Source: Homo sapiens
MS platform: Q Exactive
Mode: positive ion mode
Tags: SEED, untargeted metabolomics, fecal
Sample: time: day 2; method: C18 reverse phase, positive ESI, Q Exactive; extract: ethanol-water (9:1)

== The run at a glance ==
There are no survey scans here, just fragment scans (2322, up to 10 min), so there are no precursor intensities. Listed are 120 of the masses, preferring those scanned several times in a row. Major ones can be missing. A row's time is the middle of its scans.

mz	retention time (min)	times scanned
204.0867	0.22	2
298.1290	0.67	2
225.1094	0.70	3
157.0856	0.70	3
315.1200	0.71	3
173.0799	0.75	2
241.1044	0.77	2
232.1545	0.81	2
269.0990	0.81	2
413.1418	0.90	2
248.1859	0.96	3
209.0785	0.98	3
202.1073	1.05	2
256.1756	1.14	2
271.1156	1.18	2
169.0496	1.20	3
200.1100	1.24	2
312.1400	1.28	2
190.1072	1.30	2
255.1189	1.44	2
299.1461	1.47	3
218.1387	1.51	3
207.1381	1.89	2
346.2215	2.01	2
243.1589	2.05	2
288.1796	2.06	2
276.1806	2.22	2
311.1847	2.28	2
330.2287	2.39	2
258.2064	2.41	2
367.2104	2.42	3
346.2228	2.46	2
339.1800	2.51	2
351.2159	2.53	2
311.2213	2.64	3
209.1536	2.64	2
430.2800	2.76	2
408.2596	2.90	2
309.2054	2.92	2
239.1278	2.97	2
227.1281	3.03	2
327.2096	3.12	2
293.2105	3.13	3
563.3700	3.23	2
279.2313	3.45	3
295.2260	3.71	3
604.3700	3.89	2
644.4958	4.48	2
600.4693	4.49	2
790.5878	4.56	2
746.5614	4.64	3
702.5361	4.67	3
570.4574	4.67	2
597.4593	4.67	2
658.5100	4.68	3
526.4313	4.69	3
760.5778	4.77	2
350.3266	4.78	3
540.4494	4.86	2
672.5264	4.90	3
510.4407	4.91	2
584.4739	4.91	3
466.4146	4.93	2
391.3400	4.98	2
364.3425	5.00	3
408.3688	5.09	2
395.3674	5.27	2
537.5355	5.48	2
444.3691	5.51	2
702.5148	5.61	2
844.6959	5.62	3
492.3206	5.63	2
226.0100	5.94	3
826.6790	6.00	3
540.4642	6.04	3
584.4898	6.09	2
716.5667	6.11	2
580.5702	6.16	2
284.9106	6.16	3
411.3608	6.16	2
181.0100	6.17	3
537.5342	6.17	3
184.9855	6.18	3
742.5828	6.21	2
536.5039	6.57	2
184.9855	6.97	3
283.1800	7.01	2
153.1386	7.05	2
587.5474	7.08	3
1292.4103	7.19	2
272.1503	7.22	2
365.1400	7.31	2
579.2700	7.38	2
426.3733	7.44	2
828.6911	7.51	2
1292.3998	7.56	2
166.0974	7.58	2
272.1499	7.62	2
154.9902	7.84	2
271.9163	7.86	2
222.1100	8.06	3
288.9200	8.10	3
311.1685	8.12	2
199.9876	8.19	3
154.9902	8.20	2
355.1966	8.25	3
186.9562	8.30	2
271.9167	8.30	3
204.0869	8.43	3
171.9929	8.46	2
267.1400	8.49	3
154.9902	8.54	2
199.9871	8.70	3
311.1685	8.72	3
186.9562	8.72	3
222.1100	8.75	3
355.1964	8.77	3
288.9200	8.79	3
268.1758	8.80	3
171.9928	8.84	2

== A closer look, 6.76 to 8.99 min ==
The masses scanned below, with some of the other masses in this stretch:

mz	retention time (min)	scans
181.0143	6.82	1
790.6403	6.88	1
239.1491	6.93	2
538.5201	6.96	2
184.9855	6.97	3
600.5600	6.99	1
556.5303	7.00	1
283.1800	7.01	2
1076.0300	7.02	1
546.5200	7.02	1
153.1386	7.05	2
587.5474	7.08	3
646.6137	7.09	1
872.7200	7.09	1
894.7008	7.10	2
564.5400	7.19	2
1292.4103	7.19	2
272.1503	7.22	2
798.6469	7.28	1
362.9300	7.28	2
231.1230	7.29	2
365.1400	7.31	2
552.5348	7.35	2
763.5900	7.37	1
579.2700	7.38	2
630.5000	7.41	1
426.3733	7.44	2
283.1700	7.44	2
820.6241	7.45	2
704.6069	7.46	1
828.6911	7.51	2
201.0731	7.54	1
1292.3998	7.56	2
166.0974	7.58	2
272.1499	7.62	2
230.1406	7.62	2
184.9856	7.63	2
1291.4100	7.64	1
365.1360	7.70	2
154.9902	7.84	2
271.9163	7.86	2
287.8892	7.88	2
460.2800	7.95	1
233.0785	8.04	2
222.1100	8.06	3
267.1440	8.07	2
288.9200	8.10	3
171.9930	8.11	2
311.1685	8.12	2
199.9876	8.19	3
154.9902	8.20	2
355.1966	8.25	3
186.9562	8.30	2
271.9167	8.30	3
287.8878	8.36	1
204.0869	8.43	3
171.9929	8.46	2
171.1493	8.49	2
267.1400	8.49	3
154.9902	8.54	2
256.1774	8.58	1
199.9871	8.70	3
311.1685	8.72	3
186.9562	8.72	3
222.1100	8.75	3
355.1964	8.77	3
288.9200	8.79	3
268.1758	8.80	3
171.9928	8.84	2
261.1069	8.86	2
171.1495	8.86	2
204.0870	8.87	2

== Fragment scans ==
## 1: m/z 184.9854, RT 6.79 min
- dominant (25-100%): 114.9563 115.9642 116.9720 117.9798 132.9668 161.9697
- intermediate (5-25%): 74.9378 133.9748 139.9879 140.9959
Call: Reads as inorganic or metal-containing ion.

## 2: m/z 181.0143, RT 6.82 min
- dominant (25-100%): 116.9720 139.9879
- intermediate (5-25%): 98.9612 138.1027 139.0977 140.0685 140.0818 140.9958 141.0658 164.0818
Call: Likely nickel adduct ion: NiC6H9N3+.

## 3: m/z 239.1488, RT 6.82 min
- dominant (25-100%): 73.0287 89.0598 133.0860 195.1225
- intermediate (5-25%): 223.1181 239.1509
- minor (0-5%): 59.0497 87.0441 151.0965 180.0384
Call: Likely pentaethylene glycol, OCCOCCOCCOCCOCCO (C10H22O6, [M+H]+). Likely class: Organooxygen compounds.
Structure candidates for C10H22O6 [M+H]+, most likely first:
pentaethylene glycol, OCCOCCOCCOCCOCCO (0.88)
something else (0.12)
Annotated peaks:
239.1509 C10H23O6+ precursor
223.1181 C9H19O6+
195.1225 C8H19O5+
133.0860 C6H13O3+ (*CCOCCOCCO)
89.0598 C4H9O2+ (*CCOCCO)
73.0287 C3H5O2+

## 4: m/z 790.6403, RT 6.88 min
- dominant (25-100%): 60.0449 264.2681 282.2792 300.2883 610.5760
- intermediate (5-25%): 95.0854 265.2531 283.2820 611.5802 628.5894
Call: C44H88NO10+; most likely C44H87NO10 as [M+H]+. No structure assigned.
Annotated peaks:
628.5894 C38H78NO5+
610.5760 C38H76NO4+
300.2883 C18H38NO2+
282.2792 C18H36NO+
265.2531 C18H33O+
264.2681 C18H34N+
95.0854 C7H11+
60.0449 C2H6NO+

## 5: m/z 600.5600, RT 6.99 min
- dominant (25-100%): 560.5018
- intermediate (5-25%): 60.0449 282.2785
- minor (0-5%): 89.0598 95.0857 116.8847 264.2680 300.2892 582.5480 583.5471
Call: Tentative composition C36H74NO5+. A better scan would help confirm this. Some main peaks are unassigned, so the spectrum may be mixed.

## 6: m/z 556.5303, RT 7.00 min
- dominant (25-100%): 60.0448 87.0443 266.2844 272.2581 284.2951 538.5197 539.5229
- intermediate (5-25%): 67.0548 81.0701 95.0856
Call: C34H70NO4+; most likely C34H69NO4 as [M+H]+. No structure assigned.
Annotated peaks:
538.5197 C34H68NO3+
284.2951 C18H38NO+
272.2581 C16H34NO2+
266.2844 C18H36N+
95.0856 C7H11+
87.0443 C4H7O2+
81.0701 C6H9+
67.0548 C5H7+
60.0448 C2H6NO+

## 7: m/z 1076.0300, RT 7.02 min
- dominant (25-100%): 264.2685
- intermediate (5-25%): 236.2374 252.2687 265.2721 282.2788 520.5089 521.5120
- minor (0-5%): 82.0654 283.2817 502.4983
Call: Ion formula C68H135N2O6+; adduct and structure open. Likely class: Sphingolipids.
Annotated peaks:
282.2788 C18H36NO+
264.2685 C18H34N+
252.2687 C17H34N+
236.2374 C16H30N+

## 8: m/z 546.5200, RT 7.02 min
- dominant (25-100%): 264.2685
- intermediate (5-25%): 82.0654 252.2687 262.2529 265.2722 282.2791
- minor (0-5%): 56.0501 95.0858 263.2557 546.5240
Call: C36H68NO2+; most likely C36H69NO3 as [M+H-H2O]+. No structure assigned. Likely class: Sphingolipids.
Annotated peaks:
546.5240 C36H68NO2+ precursor
282.2791 C18H36NO+
264.2685 C18H34N+
262.2529 C18H32N+
252.2687 C17H34N+
82.0654 C5H8N+

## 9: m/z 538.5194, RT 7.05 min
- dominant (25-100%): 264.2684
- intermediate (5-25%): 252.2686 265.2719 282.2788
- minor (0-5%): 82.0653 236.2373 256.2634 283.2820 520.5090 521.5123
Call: ceramide; Cer 18:1;O2/16:0; C34H67NO3; [M+H]+.
Annotated peaks:
520.5090 C34H66NO2+
282.2788 C18H36NO+
264.2684 C18H34N+
252.2686 C17H34N+
236.2373 C16H30N+
82.0653 C5H8N+

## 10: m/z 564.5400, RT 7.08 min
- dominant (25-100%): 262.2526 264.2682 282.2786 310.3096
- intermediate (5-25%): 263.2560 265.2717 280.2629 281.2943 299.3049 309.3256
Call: C36H70NO3+; most likely C36H69NO3 as [M+H]+. No structure assigned.
Annotated peaks:
310.3096 C20H40NO+
282.2786 C18H36NO+
280.2629 C18H34NO+
264.2682 C18H34N+
262.2526 C18H32N+

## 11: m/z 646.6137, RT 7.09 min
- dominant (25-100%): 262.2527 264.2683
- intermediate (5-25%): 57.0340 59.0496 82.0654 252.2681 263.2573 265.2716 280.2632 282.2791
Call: [M+H]+ of Cer 42:3;O2, C42H79NO3 (rule-based lipid annotation).
Annotated peaks:
282.2791 C18H36NO+
280.2632 C18H34NO+
264.2683 C18H34N+
262.2527 C18H32N+
252.2681 C17H34N+
82.0654 C5H8N+
59.0496 C3H7O+
57.0340 C3H5O+

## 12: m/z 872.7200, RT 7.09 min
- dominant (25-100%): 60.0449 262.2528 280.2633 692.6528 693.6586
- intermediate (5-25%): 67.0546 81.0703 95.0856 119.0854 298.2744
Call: Probably HexCer 44:1;O4, C50H97NO10, as [M+H]+.
Annotated peaks:
693.6586 C48H85O2+
692.6528 C44H86NO4+
298.2744 C18H36NO2+
280.2633 C18H34NO+
262.2528 C18H32N+
119.0854 C9H11+
95.0856 C7H11+
81.0703 C6H9+
67.0546 C5H7+
60.0449 C2H6NO+

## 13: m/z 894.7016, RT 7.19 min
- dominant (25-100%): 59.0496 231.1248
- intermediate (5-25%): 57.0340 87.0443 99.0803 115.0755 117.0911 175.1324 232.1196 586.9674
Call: Elutes with scan 12, and together they fit one molecule, C50H97NO10, as [M+H]+ there and [M+Na]+ here. Probably HexCer 44:1;O4, C50H97NO10, as [M+Na]+. This ion alone may not settle the call.
Annotated peaks:
232.1196 C10H18NO5+
231.1248 C14H17NO2+•
175.1324 C9H19O3+
117.0911 C6H13O2+
115.0755 C6H11O2+
99.0803 C6H11O+
87.0443 C4H7O2+
59.0496 C3H7O+
57.0340 C3H5O+

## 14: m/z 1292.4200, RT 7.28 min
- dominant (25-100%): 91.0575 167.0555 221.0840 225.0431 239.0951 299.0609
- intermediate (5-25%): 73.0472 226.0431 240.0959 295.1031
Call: Reads as siloxane background ion.

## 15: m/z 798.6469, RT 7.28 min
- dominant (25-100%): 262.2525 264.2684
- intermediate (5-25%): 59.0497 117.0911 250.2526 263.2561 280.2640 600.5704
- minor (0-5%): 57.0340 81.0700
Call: A weak lead: HexCer 40:2;O3, C46H87NO9, [M+H]+. A better scan would help confirm this.
Annotated peaks:
600.5704 C40H74NO2+
280.2640 C18H34NO+
264.2684 C18H34N+
262.2525 C18H32N+
250.2526 C17H32N+
117.0911 C6H13O2+
81.0700 C6H9+
59.0497 C3H7O+
57.0340 C3H5O+

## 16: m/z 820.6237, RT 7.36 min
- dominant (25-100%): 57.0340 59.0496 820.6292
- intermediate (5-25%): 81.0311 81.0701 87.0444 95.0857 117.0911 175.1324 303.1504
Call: Probably HexCer 40:2;O3, C46H87NO9, as [M+Na]+. This ion alone may not settle the call.
Annotated peaks:
820.6292 C46H87NNaO9+ precursor
175.1324 C9H19O3+
117.0911 C6H13O2+
95.0857 C7H11+
87.0444 C4H7O2+
81.0701 C6H9+
81.0311 C3H6NaO+
59.0496 C3H7O+
57.0340 C3H5O+

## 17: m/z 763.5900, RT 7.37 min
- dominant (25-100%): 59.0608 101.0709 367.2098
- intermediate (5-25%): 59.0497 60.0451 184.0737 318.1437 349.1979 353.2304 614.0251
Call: Fragments with one fitting formula: 101.0709 C4H9N2O+, 60.0451 C2H6NO+, 59.0608 C2H7N2+, 59.0497 C3H7O+. No formula scored well. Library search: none.

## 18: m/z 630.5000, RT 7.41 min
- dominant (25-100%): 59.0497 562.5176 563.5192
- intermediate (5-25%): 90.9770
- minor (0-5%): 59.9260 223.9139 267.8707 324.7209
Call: Reads as inorganic or metal-containing ion.

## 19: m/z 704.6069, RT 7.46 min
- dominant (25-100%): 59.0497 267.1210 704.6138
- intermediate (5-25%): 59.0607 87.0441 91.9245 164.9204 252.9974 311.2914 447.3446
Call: Fragments with one fitting formula: 87.0441 C4H7O2+, 59.0607 C2H7N2+, 59.0497 C3H7O+. No formula scored well. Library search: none.

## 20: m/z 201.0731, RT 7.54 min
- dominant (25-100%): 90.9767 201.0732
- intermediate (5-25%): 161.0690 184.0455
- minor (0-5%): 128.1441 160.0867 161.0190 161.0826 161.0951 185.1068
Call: Tentative composition C8H10N4NaO+. This ion alone may not settle the call.

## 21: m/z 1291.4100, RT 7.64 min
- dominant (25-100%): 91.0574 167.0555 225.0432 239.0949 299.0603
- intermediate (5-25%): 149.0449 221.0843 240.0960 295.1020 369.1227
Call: Reads as siloxane background ion.

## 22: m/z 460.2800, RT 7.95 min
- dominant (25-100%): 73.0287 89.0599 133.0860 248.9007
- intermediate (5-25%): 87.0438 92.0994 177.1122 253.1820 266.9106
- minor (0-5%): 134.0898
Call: Fragments with one fitting formula: 89.0599 C4H9O2+, 87.0438 C4H7O2+, 73.0287 C3H5O2+. Often a marker: 89.0599 (polyethylene glycol unit); isomers are possible. Formula candidates: C25H38N3O5+, score 0.14. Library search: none.

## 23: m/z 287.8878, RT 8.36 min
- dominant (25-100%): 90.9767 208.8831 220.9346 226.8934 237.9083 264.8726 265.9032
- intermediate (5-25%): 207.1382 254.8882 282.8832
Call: Reads as inorganic or metal-containing ion.

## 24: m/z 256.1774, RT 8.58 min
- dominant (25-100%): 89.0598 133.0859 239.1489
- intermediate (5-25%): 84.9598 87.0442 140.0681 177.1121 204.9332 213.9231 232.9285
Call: [M+NH4]+ of C10H22O6; probably pentaethylene glycol, OCCOCCOCCOCCOCCO or a near isomer. Likely class: Organooxygen compounds.
Structure candidates for C10H22O6 [M+NH4]+, most likely first:
pentaethylene glycol, OCCOCCOCCOCCOCCO (0.41)
something else (0.59)
Annotated peaks:
239.1489 C10H23O6+
177.1121 C8H17O4+
133.0859 C6H13O3+
89.0598 C4H9O2+
87.0442 C4H7O2+

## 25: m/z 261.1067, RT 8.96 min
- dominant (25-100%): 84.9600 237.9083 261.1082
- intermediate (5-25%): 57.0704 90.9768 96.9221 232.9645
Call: Reads as inorganic or metal-containing ion.

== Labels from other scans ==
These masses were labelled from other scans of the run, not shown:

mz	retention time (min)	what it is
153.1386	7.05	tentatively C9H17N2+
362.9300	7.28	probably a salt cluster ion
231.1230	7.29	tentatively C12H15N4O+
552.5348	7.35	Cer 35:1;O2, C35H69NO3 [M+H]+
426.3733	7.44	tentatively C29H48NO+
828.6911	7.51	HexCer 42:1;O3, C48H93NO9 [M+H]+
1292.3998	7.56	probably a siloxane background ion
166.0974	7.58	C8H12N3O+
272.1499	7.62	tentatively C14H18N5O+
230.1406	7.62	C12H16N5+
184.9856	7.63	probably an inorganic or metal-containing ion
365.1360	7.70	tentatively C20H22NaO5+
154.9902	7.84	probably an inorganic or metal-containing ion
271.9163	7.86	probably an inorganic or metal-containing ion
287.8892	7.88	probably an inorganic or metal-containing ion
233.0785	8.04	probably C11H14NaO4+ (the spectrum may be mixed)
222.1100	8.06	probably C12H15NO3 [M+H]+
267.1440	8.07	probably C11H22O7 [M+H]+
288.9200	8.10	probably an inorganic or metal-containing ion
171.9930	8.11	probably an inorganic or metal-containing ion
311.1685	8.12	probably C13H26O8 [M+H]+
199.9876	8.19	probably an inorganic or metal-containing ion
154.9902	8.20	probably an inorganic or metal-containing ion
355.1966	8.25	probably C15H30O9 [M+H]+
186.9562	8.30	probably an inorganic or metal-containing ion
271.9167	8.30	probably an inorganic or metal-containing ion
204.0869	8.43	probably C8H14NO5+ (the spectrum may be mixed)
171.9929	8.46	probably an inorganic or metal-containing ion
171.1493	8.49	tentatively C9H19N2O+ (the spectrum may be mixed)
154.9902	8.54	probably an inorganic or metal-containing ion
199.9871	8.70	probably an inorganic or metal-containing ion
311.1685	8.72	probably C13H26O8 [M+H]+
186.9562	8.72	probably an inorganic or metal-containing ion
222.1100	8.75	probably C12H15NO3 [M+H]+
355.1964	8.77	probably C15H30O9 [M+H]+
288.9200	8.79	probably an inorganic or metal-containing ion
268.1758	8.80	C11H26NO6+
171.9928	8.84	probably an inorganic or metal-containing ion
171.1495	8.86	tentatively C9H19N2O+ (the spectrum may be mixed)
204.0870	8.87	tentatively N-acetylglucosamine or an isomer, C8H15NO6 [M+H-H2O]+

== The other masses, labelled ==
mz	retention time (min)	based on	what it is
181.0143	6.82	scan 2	probably a nickel adduct ion
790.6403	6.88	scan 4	probably C44H87NO10 [M+H]+
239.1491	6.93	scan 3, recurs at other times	likely pentaethylene glycol, C10H22O6 [M+H]+, usually a lab contaminant (perhaps background, or a peak's tail)
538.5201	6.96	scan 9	Cer 18:1;O2/16:0, C34H67NO3 [M+H]+
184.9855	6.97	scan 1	probably an inorganic or metal-containing ion
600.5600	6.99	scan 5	tentatively C36H74NO5+ (the spectrum may be mixed)
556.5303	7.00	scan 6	probably C34H69NO4 [M+H]+
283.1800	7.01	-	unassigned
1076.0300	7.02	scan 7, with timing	probably [2M+H]+ of the molecule that gives 538.5201 (Cer 18:1;O2/16:0)
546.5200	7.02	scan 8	probably C36H69NO3 [M+H-H2O]+
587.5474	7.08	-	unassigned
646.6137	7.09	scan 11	Cer 42:3;O2, C42H79NO3 [M+H]+
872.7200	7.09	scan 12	likely HexCer 44:1;O4, C50H97NO10 [M+H]+
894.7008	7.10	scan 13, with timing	probably [M+Na]+ of the molecule that gives 872.7200 (likely HexCer 44:1;O4)
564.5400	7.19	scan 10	probably C36H69NO3 [M+H]+
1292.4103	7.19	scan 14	probably a siloxane background ion
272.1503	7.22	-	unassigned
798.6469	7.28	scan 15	tentatively HexCer 40:2;O3, C46H87NO9 [M+H]+
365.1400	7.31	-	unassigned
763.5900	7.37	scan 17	unassigned
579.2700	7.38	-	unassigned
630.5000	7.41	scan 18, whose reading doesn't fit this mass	unassigned
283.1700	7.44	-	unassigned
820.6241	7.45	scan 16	likely HexCer 40:2;O3, C46H87NO9 [M+Na]+
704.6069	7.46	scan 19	unassigned
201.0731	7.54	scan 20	tentatively C8H10N4NaO+
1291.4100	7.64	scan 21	probably a siloxane background ion
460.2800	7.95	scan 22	unassigned
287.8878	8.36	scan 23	probably an inorganic or metal-containing ion
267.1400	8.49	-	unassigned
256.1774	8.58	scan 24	likely pentaethylene glycol or an isomer, C10H22O6 [M+NH4]+, usually a lab contaminant
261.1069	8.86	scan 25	probably an inorganic or metal-containing ion

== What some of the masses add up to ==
- At 6.96 min, 2 masses probably come from one molecule, Cer 18:1;O2/16:0 (C34H67NO3): 538.5201 [M+H]+ and 1076.0300 [2M+H]+.
- At 7.09 min, 2 masses probably come from one molecule, likely HexCer 44:1;O4 (C50H97NO10): 872.7200 [M+H]+ and 894.7008 [M+Na]+.